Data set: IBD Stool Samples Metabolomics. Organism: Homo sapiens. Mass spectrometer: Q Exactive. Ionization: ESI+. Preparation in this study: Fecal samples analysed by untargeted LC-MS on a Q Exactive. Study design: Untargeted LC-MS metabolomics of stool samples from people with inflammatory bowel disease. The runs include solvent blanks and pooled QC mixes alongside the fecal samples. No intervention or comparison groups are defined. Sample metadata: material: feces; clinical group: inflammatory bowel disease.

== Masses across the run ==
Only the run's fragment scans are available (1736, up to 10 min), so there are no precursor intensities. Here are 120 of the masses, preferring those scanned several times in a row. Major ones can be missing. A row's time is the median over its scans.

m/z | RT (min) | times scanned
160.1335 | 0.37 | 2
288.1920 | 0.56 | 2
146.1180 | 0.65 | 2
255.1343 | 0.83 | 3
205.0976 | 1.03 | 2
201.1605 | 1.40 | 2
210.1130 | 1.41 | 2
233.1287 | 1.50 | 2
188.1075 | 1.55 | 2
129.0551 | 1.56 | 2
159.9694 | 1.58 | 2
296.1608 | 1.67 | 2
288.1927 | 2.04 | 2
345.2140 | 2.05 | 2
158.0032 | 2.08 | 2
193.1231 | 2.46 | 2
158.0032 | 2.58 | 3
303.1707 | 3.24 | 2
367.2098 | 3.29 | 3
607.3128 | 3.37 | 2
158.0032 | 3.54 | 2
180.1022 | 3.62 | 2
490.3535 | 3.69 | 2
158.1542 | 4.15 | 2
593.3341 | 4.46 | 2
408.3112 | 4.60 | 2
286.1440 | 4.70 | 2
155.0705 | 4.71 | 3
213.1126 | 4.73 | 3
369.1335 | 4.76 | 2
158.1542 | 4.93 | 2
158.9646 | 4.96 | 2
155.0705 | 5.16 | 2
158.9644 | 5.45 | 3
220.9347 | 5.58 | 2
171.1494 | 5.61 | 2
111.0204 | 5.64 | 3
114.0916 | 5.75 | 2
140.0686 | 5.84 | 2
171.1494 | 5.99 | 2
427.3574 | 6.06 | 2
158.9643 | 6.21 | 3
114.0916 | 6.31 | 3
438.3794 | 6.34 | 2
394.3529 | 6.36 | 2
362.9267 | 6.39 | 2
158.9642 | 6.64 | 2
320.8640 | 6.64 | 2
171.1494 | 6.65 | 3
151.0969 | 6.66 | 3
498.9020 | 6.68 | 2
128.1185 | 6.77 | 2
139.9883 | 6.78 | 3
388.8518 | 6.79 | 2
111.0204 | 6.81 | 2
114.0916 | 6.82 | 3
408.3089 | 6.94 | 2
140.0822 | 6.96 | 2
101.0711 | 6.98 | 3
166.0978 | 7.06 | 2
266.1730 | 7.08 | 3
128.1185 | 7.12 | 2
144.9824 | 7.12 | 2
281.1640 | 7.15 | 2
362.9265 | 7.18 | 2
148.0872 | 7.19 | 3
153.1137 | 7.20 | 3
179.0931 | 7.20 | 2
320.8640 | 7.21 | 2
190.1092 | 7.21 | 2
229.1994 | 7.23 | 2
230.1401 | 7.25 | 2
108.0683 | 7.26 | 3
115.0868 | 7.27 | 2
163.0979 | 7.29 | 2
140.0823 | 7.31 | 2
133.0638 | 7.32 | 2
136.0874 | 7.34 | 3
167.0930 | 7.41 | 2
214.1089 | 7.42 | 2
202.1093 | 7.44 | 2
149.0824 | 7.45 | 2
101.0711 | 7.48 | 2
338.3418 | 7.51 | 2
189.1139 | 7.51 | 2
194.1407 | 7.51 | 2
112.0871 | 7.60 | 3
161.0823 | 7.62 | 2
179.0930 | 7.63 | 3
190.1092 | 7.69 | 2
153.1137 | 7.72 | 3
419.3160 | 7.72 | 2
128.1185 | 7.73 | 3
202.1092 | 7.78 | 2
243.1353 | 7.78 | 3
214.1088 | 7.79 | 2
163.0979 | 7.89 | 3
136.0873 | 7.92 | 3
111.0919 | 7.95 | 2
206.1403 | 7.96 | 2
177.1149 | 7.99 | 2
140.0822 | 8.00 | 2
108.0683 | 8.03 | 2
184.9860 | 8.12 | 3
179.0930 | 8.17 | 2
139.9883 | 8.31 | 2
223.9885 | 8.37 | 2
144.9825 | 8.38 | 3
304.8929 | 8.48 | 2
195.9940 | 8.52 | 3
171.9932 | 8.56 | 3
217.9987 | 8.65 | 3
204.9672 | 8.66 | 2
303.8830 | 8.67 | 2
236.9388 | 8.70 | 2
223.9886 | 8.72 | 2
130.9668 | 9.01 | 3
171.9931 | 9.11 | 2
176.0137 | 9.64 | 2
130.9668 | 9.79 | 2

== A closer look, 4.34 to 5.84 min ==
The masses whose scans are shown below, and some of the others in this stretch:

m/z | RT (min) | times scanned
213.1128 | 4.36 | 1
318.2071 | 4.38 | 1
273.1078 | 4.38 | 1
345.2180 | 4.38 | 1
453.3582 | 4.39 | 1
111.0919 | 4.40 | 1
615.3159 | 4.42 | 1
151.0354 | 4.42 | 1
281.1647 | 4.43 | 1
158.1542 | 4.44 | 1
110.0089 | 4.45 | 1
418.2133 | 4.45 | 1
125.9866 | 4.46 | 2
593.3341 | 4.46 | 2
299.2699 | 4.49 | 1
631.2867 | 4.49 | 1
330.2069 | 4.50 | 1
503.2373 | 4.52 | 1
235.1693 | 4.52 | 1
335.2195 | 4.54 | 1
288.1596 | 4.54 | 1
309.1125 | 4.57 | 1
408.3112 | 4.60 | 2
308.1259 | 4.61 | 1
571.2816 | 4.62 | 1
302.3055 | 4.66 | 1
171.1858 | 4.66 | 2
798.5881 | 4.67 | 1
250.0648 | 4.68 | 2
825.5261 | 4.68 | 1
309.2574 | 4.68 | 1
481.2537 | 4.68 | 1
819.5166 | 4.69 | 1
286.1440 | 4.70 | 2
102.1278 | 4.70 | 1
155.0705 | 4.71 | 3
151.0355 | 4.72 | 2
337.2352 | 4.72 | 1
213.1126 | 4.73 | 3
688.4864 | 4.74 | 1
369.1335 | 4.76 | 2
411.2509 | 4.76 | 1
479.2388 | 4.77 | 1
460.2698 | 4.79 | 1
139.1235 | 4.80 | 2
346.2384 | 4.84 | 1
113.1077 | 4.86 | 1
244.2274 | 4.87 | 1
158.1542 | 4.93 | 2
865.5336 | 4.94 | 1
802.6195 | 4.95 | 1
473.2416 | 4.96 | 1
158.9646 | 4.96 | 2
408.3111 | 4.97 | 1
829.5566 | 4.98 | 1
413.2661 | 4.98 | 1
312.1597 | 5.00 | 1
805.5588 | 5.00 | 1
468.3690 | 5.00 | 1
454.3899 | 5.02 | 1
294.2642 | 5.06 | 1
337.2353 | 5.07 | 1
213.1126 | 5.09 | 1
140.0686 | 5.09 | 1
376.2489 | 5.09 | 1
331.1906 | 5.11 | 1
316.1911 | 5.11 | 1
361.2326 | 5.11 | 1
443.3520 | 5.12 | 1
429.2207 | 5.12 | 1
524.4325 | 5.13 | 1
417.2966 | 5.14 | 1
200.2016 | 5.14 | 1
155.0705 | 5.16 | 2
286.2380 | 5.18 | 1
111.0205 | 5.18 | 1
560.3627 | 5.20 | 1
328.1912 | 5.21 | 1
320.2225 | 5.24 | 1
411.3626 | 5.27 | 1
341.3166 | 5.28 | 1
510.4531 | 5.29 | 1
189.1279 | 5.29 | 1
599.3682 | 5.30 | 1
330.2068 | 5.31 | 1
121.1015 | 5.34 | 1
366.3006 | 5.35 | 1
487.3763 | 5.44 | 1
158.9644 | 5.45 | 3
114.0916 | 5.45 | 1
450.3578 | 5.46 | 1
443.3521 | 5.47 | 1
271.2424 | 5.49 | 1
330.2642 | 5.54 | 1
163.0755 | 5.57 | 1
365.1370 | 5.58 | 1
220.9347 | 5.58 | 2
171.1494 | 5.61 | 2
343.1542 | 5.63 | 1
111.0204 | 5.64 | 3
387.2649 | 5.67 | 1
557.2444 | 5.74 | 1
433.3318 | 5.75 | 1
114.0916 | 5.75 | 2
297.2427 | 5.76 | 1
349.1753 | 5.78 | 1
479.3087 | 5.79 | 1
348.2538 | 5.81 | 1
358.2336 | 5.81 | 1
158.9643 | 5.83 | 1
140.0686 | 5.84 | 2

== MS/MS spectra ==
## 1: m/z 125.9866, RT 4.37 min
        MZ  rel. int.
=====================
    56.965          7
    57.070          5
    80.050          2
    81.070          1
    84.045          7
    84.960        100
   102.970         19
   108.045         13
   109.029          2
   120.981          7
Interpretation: Probably not a sample metabolite as such: calcium adduct ion, CaC3H4NO2+.

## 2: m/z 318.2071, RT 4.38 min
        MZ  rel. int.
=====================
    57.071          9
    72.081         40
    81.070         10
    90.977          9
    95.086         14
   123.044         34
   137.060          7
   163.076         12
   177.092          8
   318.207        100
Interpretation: Tentative composition C19H28NO3+.
Annotated peaks:
  57.071 C4H9+
  72.081 C4H10N+
  81.070 C6H9+
  95.086 C7H11+
  123.044 C7H7O2+
  137.060 C8H9O2+
  163.076 C10H11O2+
  177.092 C11H13O2+
  318.207 precursor

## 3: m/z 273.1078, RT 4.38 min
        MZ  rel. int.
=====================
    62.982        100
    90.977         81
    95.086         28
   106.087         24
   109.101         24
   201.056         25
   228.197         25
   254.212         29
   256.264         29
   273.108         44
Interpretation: By mass alone: 106.087 C4H12NO2+. No confident formula. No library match.

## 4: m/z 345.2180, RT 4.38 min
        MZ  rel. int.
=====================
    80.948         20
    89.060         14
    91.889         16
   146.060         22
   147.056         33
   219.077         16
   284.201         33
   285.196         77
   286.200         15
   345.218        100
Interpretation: C20H29N2O3+; most likely C20H28N2O3 as [M+H]+. No structure assigned. A better scan would help confirm this.
Annotated peaks:
  146.060 C9H8NO+
  147.056 C8H7N2O+
  219.077 C11H11N2O3+
  284.201 C19H26NO+
  285.196 C18H25N2O+
  345.218 precursor

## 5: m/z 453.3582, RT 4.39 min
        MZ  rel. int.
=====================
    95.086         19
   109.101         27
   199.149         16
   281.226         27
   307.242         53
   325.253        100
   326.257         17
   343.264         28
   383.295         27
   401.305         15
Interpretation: Ion formula C27H49O5+; adduct and structure open. Some main peaks are unassigned, so the spectrum may be mixed.

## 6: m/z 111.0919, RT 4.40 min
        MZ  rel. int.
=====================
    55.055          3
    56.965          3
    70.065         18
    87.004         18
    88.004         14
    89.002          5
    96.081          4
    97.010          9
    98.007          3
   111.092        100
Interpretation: Tentative composition C6H11N2+. The call may need more than this one scan.

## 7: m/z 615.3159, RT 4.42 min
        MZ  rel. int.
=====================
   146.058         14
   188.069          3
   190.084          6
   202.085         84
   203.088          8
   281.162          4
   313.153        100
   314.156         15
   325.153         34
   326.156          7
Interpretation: [M+Na]+ of C33H44N4O6, probably Urobilinogen, CCC1=C(C)C(Cc2[nH]c(Cc3[nH]c(CC4NC(=O)C(C)=C4CC)c(C)c3CCC(=O)O)c(CCC(=O)O)c2C)NC1=O. Class: Tetrapyrroles and derivatives.
Annotated peaks:
  146.058 C7H9NNaO+
  190.084 C9H13NNaO2+
  202.085 C10H13NNaO2+
  313.153 C16H22N2NaO3+
  325.153 C17H22N2NaO3+
Possible structures for C33H44N4O6 [M+Na]+ (probability):
  Urobilinogen, CCC1=C(C)C(Cc2[nH]c(Cc3[nH]c(CC4NC(=O)C(C)=C4CC)c(C)c3CCC(=O)O)c(CCC(=O)O)c2C)NC1=O 0.73
  CCC1=C(C)C(Cc2[nH]c(Cc3[nH]c(CC4NC(=O)C(CC)=C4C)c(C)c3CCC(=O)O)c(CCC(=O)O)c2C)NC1=O 0.08
  other 0.19

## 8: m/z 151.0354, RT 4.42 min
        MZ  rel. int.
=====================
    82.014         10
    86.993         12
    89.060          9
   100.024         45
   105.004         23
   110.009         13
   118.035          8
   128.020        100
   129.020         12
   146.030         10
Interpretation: Probably not a sample metabolite as such: magnesium adduct ion, MgC5H7N2O2+.

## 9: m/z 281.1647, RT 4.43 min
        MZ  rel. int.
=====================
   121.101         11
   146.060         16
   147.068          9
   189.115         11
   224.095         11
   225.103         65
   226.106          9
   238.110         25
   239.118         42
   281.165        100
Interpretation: Tentative composition C18H21N2O+.
Annotated peaks:
  121.101 C9H13+
  146.060 C9H8NO+
  147.068 C9H9NO+•
  189.115 C12H15NO+•
  224.095 C14H12N2O+•
  225.103 C14H13N2O+
  238.110 C15H14N2O+•
  239.118 C15H15N2O+
  281.165 precursor

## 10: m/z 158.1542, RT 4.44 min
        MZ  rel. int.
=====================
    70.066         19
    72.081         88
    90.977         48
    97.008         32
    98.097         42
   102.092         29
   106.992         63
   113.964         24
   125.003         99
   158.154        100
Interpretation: Tentative composition C9H20NO+. Some main peaks are unassigned, so the spectrum may be mixed.

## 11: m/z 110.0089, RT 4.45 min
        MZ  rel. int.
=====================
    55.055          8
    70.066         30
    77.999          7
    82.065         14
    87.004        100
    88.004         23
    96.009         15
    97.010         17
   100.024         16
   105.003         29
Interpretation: Probably not a sample metabolite as such: magnesium adduct ion, MgC3H4NO2+.

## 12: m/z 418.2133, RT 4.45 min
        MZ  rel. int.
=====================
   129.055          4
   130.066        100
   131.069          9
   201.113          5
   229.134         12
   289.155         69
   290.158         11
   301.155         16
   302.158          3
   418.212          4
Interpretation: C25H28N3O3+; most likely C25H27N3O3 as [M+H]+. No structure assigned.
Annotated peaks:
  129.055 C6H9O3+
  130.066 C9H8N+
  229.134 C14H17N2O+
  289.155 C16H21N2O3+
  301.155 C17H21N2O3+
  418.212 precursor

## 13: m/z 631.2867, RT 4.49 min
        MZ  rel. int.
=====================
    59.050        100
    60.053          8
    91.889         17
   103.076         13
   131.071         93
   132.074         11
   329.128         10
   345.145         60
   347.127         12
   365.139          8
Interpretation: By mass alone: 131.071 C6H11O3+, 103.076 C5H11O2+, 59.050 C3H7O+. Ranked ion formulas (unconfirmed): C32H43N2O11+, score 0.12. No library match.

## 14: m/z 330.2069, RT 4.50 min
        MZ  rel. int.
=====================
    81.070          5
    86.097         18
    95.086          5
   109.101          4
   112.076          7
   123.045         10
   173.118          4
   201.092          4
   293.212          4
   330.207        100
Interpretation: C20H28NO3+; most likely C20H27NO3 as [M+H]+. No structure assigned.
Annotated peaks:
  81.070 C6H9+
  86.097 C5H12N+
  95.086 C7H11+
  109.101 C8H13+
  112.076 C6H10NO+
  123.045 C7H7O2+
  173.118 C9H17O3+
  201.092 C13H13O2+
  330.207 precursor
Possible structures for C20H27NO3 [M+H]+ (probability):
  O=C(C=CCCCCC=Cc1ccc(O)c(O)c1)N1CCCCC1 (in silico) 0.22
  other 0.78

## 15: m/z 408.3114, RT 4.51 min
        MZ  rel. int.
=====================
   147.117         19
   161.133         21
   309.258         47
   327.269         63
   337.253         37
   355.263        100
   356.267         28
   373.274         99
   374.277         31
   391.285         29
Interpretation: [M+NH4]+ of C24H38O4; best candidate, uncertain: 12-Ketolithocholic acid, CC(CCC(=O)O)C1CCC2C3CCC4CC(O)CCC4(C)C3CC(=O)C12C. Class: Steroids and steroid derivatives.
Annotated peaks:
  147.117 C11H15+
  161.133 C12H17+
  309.258 C23H33+
  327.269 C23H35O+
  337.253 C24H33O+
  355.263 C24H35O2+
  373.274 C24H37O3+
  391.285 C24H39O4+
Possible structures for C24H38O4 [M+NH4]+ (probability):
  12-Ketolithocholic acid, CC(CCC(=O)O)C1CCC2C3CCC4CC(O)CCC4(C)C3CC(=O)C12C 0.57
  7beta-Hydroxy-12-oxo-5beta-cholan-24-oic Acid, CC(CCC(=O)O)C1CCC2C3C(O)CC4CCCCC4(C)C3CC(=O)C12C 0.07
  3a,7k-chenodeoxy-cholic-acid, CC(CCC(=O)O)C1CCC2C3C(=O)CC4CC(O)CCC4(C)C3CCC12C 0.06
  other 0.30

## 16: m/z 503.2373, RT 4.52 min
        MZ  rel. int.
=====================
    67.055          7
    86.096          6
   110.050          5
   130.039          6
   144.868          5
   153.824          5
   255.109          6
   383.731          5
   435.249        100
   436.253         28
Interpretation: By mass alone: 86.096 C5H12N+, 67.055 C5H7+. No confident formula. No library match.

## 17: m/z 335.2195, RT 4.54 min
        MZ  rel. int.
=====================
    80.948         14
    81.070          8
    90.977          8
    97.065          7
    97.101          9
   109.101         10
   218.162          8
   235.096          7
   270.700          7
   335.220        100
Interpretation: Tentative composition C18H32NaO4+. A better scan would help confirm this.
Annotated peaks:
  81.070 C6H9+
  97.065 C6H9O+
  97.101 C7H13+
  109.101 C8H13+
  335.220 precursor

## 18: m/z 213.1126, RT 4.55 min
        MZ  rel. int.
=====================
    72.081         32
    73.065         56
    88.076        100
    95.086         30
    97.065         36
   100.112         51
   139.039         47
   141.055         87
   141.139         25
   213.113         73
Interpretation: Tentative composition C11H17O4+.
Annotated peaks:
  73.065 C4H9O+
  95.086 C7H11+
  97.065 C6H9O+
  139.039 C7H7O3+
  141.055 C7H9O3+
  213.113 precursor

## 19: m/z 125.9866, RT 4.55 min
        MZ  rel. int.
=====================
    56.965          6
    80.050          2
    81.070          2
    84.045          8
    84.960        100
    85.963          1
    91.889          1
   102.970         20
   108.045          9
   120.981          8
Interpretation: Probably not a sample metabolite as such: calcium adduct ion, CaC3H4NO2+.

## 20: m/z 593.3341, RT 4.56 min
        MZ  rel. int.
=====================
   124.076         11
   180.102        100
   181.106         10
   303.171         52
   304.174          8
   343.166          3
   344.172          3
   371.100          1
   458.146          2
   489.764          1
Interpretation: Elutes with scan 7, and together they fit one molecule, C33H44N4O6, as [M+Na]+ there and [M+H]+ here. [M+H]+ of C33H44N4O6; best candidate, uncertain: Urobilinogen, CCC1=C(C)C(Cc2[nH]c(Cc3[nH]c(CC4NC(=O)C(C)=C4CC)c(C)c3CCC(=O)O)c(CCC(=O)O)c2C)NC1=O. Class: Tetrapyrroles and derivatives.
Annotated peaks:
  124.076 C7H10NO+
  180.102 C10H14NO2+
  303.171 C17H23N2O3+
Possible structures for C33H44N4O6 [M+H]+ (probability):
  Urobilinogen, CCC1=C(C)C(Cc2[nH]c(Cc3[nH]c(CC4NC(=O)C(C)=C4CC)c(C)c3CCC(=O)O)c(CCC(=O)O)c2C)NC1=O 0.64
  CCC1=C(C)C(Cc2[nH]c(Cc3[nH]c(CC4NC(=O)C(CC)=C4C)c(C)c3CCC(=O)O)c(CCC(=O)O)c2C)NC1=O 0.06
  other 0.30

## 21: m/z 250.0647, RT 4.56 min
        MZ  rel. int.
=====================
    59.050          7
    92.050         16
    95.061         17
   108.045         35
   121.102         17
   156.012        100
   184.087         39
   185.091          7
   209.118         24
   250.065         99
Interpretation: [M+H]+ of C11H11N3O2S, probably Sulfapyridine, Nc1ccc(S(=O)(=O)Nc2ccccn2)cc1. Class: Benzene and substituted derivatives.
Annotated peaks:
  59.050 C3H7O+
  92.050 C6H6N+
  95.061 C5H7N2+
  108.045 C6H6NO+
  156.012 C6H6NO2S+
  184.087 C11H10N3+
  250.065 precursor
Possible structures for C11H11N3O2S [M+H]+ (probability):
  Sulfapyridine, Nc1ccc(S(=O)(=O)Nc2ccccn2)cc1 0.70
  other 0.30

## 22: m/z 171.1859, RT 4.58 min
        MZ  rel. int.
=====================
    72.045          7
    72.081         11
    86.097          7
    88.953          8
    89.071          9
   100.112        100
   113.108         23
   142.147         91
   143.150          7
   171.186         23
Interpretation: C10H23N2+; most likely C10H22N2 as [M+H]+. No structure assigned.
Annotated peaks:
  72.081 C4H10N+
  86.097 C5H12N+
  100.112 C6H14N+
  113.108 C6H13N2+
  171.186 precursor
Possible structures for C10H22N2 [M+H]+ (probability):
  N,N,N',N'-tetraethylethene-1,2-diamine, CCN(C=CN(CC)CC)CC 0.17
  other 0.83

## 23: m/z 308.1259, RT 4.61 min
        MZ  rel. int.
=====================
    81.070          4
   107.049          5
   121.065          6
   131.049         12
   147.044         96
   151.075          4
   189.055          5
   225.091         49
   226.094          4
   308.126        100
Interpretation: Tentative composition C17H19NNaO3+. A better scan would help confirm this.
Annotated peaks:
  107.049 C7H7O+
  121.065 C8H9O+
  131.049 C9H7O+
  147.044 C9H7O2+
  151.075 C9H11O2+
  189.055 C11H9O3+
  225.091 C15H13O2+
  308.126 precursor
Possible structures for C17H19NO3 [M+Na]+ (probability):
  Piperine, O=C(C=CC=Cc1ccc2c(c1)OCO2)N1CCCCC1 0.21
  other 0.79

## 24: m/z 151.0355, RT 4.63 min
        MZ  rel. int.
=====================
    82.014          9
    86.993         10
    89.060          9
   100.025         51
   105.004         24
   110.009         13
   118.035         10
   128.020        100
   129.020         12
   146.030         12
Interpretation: Probably not a sample metabolite as such: magnesium adduct ion, MgC5H7N2O2+.

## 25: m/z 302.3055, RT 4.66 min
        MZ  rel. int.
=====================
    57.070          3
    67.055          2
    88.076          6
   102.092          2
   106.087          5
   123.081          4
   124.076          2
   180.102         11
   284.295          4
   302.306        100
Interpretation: Ion formula C18H40NO2+; adduct and structure open.

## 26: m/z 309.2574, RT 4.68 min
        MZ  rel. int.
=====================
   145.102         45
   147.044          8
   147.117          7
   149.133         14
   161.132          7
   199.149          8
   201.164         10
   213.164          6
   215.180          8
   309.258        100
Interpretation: Tentative composition C23H33+. The call may need more than this one scan.
Annotated peaks:
  145.102 C11H13+
  147.117 C11H15+
  149.133 C11H17+
  161.132 C12H17+
  199.149 C15H19+
  201.164 C15H21+
  213.164 C16H21+
  215.180 C16H23+
  309.258 precursor

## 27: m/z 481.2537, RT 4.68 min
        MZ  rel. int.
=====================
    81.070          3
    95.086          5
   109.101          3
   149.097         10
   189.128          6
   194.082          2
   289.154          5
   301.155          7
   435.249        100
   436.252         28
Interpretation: Precursor loses CH2O2 to 435.249. By mass alone: 149.097 C10H13O+, 95.086 C7H11+. No confident formula. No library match.

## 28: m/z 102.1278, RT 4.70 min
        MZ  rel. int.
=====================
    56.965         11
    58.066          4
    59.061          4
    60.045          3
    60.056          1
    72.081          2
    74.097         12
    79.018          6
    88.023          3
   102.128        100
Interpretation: C6H16N+; most likely C6H15N as [M+H]+. No structure assigned.

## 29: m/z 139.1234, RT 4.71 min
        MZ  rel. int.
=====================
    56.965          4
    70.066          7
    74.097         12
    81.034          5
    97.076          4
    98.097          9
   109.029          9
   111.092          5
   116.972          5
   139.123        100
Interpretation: Tentative composition C8H15N2+. A better scan would help confirm this.
Annotated peaks:
  70.066 C4H8N+
  74.097 C4H12N+
  97.076 C5H9N2+
  98.097 C6H12N+
  111.092 C6H11N2+
  139.123 precursor

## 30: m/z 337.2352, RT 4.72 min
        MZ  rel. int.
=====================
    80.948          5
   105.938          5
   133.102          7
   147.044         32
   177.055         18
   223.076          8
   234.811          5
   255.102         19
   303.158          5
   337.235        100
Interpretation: Tentative composition C18H34NaO4+. A better scan would help confirm this.

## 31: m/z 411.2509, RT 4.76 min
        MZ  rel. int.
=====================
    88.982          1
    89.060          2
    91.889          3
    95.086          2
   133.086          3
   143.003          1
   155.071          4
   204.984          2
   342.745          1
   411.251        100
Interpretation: C24H36NaO4+; most likely C24H36O4 as [M+Na]+. No structure assigned.

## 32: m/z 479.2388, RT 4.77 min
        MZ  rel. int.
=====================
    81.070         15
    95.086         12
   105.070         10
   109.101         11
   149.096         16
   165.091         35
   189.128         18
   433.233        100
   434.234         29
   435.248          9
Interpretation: Precursor loses CH2O2 to 433.233. By mass alone: 149.096 C10H13O+, 109.101 C8H13+, 105.070 C8H9+, 95.086 C7H11+, 81.070 C6H9+. Ranked ion formulas (unconfirmed): C20H41NaO9P+, score 0.14. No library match.

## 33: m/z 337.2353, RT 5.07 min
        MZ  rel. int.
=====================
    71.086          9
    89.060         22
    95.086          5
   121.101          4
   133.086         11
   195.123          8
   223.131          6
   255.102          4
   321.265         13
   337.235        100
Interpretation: Tentative composition C18H34NaO4+. A better scan would help confirm this.
Annotated peaks:
  71.086 C5H11+
  95.086 C7H11+
  121.101 C9H13+
  223.131 C11H20NaO3+
  337.235 precursor

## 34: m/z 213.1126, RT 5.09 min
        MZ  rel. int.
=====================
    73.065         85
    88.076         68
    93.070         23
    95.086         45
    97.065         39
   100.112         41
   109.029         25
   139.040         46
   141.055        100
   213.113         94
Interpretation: By mass alone: 141.055 C7H9O3+, 139.040 C7H7O3+, 109.029 C6H5O2+, 97.065 C6H9O+, 95.086 C7H11+, 93.070 C7H9+, 88.076 C4H10NO+, 73.065 C4H9O+. No confident formula. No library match.

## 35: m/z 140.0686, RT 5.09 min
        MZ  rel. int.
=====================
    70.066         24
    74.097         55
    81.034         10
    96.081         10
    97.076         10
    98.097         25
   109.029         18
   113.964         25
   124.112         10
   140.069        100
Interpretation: By mass alone: 70.066 C4H8N+. No confident formula. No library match.

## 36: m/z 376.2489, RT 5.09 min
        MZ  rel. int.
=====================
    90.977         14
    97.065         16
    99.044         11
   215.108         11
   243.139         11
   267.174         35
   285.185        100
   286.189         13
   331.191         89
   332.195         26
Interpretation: C22H34NO4+; most likely C22H30O4 as [M+NH4]+. No structure assigned.
Annotated peaks:
  97.065 C6H9O+
  99.044 C5H7O2+
  215.108 C14H15O2+
  243.139 C16H19O2+
  267.174 C19H23O+
  285.185 C19H25O2+
  331.191 C20H27O4+

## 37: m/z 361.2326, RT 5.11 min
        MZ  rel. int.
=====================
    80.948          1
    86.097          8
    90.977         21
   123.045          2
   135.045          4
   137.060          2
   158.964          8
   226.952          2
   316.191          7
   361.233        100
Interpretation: By mass alone: 137.060 C8H9O2+, 123.045 C7H7O2+, 86.097 C5H12N+. No confident formula. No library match.

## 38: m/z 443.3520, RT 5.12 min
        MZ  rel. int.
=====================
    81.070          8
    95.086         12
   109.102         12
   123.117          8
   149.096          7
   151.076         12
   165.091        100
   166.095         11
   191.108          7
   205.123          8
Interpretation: C29H47O3+; most likely C29H46O3 as [M+H]+. No structure assigned. Class: Prenol lipids.
Annotated peaks:
  81.070 C6H9+
  95.086 C7H11+
  109.102 C8H13+
  123.117 C9H15+
  149.096 C10H13O+
  151.076 C9H11O2+
  165.091 C10H13O2+
  191.108 C12H15O2+
  205.123 C13H17O2+
Possible structures for C29H46O3 [M+H]+ (probability):
  CC(C)=CCCC(C)=CCCC(C)=CCCC(C)(O)CCc1c(C)c(O)c(C)c(C)c1O 0.17
  CC(C)=CCCC(C)=CCCC(C)=CCCC(C)(O)CCc1c(C)c(C)c(O)c(O)c1C 0.12
  CC(=CCCC(C)=CCCC(C)CCCC1(C)CCc2c(C)c(O)c(C)c(C)c2O1)CO (in silico) 0.03
  other 0.68

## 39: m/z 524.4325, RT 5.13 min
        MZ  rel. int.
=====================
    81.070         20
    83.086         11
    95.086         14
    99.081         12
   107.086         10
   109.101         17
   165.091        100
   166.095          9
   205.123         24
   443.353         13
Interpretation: C31H58NO5+; most likely C31H54O5 as [M+NH4]+. No structure assigned.
Annotated peaks:
  81.070 C6H9+
  83.086 C6H11+
  95.086 C7H11+
  99.081 C6H11O+
  107.086 C8H11+
  109.101 C8H13+
  165.091 C10H13O2+
  205.123 C13H17O2+
  443.353 C29H47O3+

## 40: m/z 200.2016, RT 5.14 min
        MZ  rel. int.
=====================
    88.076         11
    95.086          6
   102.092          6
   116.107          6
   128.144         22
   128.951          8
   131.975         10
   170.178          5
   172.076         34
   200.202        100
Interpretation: Tentative composition C12H26NO+.

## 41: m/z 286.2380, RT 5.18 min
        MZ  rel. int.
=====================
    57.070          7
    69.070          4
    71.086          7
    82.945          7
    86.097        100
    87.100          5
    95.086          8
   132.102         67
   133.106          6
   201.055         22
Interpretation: Tentatively 2-(decanoylamino)hexanoic acid, CCCCCCCCCC(=O)NC(CCCC)C(=O)O or a related isomer (C16H31NO3, [M+H]+). Class: Carboxylic acids and derivatives.
Annotated peaks:
  57.070 C4H9+
  69.070 C5H9+
  71.086 C5H11+
  86.097 C5H12N+
  95.086 C7H11+
  132.102 C6H14NO2+

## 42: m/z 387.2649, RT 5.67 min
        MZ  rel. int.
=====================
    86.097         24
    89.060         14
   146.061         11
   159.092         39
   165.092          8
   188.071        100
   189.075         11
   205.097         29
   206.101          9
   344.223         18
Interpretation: Tentatively N-Lauroyl Tryptophan, CCCCCCCCCCCC(=O)NC(Cc1c[nH]c2ccccc12)C(=O)O or a related isomer (C23H34N2O3, [M+H]+). Class: Carboxylic acids and derivatives.
Annotated peaks:
  86.097 C5H12N+
  146.061 C9H8NO+
  159.092 C10H11N2+
  165.092 C10H13O2+
  188.071 C11H10NO2+
  205.097 C11H13N2O2+
  344.223 C21H30NO3+

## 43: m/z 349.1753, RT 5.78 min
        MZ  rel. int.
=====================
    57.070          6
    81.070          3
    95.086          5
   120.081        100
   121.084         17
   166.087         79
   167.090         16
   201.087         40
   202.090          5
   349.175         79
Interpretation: By mass alone: 166.087 C9H12NO2+, 120.081 C8H10N+, 57.070 C4H9+. No confident formula. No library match.

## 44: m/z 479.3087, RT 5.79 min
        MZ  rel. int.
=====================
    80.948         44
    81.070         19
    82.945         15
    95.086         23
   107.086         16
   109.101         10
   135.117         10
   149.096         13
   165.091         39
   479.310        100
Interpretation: By mass alone: 149.096 C10H13O+, 135.117 C10H15+, 109.101 C8H13+, 107.086 C8H11+, 95.086 C7H11+, 81.070 C6H9+. No confident formula. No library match.

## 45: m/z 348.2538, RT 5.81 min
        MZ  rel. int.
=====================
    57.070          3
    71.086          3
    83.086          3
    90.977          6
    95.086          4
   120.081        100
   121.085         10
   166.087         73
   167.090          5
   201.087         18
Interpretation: Putatively N-Dodecanoylphenylalanine (C21H33NO3, [M+H]+): CCCCCCCCCCCC(=O)NC(Cc1ccccc1)C(=O)O Chain, branch and double-bond positions are not determined.
Annotated peaks:
  57.070 C4H9+
  71.086 C5H11+
  83.086 C6H11+
  95.086 C7H11+
  120.081 C8H10N+
  166.087 C9H12NO2+

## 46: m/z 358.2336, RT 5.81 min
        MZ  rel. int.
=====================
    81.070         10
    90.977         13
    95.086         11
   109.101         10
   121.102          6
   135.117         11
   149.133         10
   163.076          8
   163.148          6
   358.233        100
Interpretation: By mass alone: 163.148 C12H19+, 149.133 C11H17+, 135.117 C10H15+, 121.102 C9H13+, 109.101 C8H13+, 95.086 C7H11+, 81.070 C6H9+. No confident formula. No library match.

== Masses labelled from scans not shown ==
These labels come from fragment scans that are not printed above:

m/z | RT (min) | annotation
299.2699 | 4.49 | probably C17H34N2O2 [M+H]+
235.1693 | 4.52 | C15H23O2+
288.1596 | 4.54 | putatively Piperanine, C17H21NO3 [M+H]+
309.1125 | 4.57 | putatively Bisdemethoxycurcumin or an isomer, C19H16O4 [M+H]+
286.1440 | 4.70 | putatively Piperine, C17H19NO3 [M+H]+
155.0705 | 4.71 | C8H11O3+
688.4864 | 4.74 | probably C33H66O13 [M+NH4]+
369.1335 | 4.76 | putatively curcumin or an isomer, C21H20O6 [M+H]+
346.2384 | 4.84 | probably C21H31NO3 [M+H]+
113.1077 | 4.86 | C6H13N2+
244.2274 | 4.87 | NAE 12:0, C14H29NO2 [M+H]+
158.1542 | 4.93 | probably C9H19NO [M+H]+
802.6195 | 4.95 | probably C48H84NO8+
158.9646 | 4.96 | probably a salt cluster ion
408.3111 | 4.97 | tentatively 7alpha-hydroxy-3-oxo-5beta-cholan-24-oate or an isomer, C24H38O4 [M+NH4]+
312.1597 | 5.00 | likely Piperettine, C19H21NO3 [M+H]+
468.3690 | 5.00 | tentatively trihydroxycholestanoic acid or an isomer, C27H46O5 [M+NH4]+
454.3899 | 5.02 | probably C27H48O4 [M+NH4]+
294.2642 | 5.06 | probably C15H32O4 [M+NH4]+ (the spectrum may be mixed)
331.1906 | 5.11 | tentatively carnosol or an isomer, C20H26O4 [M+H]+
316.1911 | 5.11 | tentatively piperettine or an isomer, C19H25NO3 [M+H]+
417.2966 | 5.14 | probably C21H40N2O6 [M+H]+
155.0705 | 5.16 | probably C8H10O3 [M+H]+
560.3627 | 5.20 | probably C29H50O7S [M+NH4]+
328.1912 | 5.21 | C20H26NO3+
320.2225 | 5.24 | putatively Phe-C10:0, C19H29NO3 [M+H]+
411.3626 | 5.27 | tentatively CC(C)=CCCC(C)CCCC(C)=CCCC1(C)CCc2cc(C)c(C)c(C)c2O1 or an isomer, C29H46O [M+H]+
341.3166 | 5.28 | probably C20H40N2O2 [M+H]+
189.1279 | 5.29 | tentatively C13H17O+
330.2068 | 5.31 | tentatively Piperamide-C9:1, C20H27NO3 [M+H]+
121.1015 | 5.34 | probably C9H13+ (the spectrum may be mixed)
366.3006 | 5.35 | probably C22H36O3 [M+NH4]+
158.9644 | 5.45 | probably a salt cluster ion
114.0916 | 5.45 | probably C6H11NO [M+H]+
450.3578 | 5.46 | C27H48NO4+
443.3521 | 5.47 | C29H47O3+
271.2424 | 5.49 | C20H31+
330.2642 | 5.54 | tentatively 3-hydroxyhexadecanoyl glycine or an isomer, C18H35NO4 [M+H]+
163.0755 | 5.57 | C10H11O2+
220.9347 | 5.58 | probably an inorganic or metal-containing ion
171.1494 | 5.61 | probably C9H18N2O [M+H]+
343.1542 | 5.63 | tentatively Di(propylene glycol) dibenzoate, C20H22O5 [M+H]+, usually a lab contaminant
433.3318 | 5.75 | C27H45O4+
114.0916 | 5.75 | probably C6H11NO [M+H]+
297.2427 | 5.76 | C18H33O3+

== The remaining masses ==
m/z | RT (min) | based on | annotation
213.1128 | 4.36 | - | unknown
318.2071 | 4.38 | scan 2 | tentatively C19H28NO3+
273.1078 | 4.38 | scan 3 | unknown
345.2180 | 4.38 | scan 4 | probably C20H28N2O3 [M+H]+
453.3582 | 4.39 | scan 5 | probably C27H49O5+ (the spectrum may be mixed)
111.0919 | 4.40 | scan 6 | tentatively C6H11N2+
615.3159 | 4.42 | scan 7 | likely Urobilinogen, C33H44N4O6 [M+Na]+
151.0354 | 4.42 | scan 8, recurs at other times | probably a magnesium adduct ion (perhaps background, or a peak's tail)
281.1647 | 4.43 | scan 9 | tentatively C18H21N2O+
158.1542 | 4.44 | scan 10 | tentatively C9H20NO+ (the spectrum may be mixed)
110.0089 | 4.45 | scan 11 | probably a magnesium adduct ion
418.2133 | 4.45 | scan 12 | probably C25H27N3O3 [M+H]+
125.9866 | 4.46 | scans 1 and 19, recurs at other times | probably a calcium adduct ion (perhaps background, or a peak's tail)
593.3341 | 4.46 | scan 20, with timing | probably [M+H]+ of the molecule that gives 615.3159 (likely Urobilinogen)
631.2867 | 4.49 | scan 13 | unknown
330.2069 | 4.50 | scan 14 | probably C20H27NO3 [M+H]+
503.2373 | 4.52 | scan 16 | unknown
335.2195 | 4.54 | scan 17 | tentatively C18H32NaO4+
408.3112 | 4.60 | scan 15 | tentatively 12-Ketolithocholic acid, C24H38O4 [M+NH4]+
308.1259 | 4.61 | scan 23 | tentatively C17H19NNaO3+
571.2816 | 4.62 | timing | probably [2M+H]+ of the molecule that gives 286.1440 (putatively Piperine)
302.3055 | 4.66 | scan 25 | probably C18H40NO2+
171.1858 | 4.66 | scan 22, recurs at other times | probably C10H22N2 [M+H]+ (perhaps background, or a peak's tail)
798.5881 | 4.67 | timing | probably [2M+NH4]+ of the molecule that gives 408.3112 (tentatively 12-Ketolithocholic acid)
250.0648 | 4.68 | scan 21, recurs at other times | likely Sulfapyridine, C11H11N3O2S [M+H]+, often an added standard (perhaps background, or a peak's tail)
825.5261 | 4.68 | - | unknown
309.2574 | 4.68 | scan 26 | tentatively C23H33+
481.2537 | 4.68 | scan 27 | unknown
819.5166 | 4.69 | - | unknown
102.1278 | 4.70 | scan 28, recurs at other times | probably C6H15N [M+H]+ (perhaps background, or a peak's tail)
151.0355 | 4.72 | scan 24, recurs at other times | probably a magnesium adduct ion (perhaps background, or a peak's tail)
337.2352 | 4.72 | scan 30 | tentatively C18H34NaO4+
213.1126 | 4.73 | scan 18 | tentatively C11H17O4+
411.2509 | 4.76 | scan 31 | probably C24H36O4 [M+Na]+
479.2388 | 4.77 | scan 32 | unknown
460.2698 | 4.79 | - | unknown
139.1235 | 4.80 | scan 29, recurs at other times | tentatively C8H15N2+ (perhaps background, or a peak's tail)
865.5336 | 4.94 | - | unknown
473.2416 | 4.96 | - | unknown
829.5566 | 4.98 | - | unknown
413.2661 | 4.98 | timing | probably [M+Na]+ of the molecule that gives 408.3111 (tentatively 7alpha-hydroxy-3-oxo-5beta-cholan-24-oate or an isomer)
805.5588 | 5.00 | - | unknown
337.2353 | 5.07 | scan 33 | tentatively C18H34NaO4+
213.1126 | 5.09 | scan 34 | unknown
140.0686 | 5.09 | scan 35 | unknown
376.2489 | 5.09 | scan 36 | probably C22H30O4 [M+NH4]+
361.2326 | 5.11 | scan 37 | unknown
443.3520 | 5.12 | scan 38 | probably C29H46O3 [M+H]+
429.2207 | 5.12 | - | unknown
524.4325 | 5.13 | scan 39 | probably C31H54O5 [M+NH4]+
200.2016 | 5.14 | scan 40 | tentatively C12H26NO+
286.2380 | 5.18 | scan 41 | tentatively 2-(decanoylamino)hexanoic acid or an isomer, C16H31NO3 [M+H]+
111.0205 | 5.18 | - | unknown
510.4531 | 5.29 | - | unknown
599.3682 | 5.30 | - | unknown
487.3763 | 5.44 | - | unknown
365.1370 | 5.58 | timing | probably [M+Na]+ of the molecule that gives 343.1542 (tentatively Di(propylene glycol) dibenzoate), usually a lab contaminant
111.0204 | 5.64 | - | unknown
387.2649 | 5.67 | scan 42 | tentatively N-Lauroyl Tryptophan or an isomer, C23H34N2O3 [M+H]+
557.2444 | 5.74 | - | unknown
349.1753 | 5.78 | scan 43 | unknown
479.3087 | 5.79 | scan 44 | unknown
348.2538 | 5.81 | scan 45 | putatively N-Dodecanoylphenylalanine or an isomer, C21H33NO3 [M+H]+
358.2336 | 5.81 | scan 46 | unknown
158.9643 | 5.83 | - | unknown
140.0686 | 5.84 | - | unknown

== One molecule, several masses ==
- At 4.42 min, 2 masses probably come from one molecule, likely Urobilinogen (C33H44N4O6): 615.3159 [M+Na]+ and 593.3341 [M+H]+.
- At 4.60 min, 2 masses probably come from one molecule, tentatively 12-Ketolithocholic acid (C24H38O4): 408.3112 [M+NH4]+ and 798.5881 [2M+NH4]+.
- At 4.70 min, 2 masses probably come from one molecule, putatively Piperine (C17H19NO3): 286.1440 [M+H]+ and 571.2816 [2M+H]+.
- At 4.97 min, 2 masses probably come from one molecule, tentatively 7alpha-hydroxy-3-oxo-5beta-cholan-24-oate or an isomer (C24H38O4): 408.3111 [M+NH4]+ and 413.2661 [M+Na]+.
- At 5.63 min, 2 masses probably come from one molecule, tentatively Di(propylene glycol) dibenzoate (C20H22O5), usually a lab contaminant: 343.1542 [M+H]+ and 365.1370 [M+Na]+.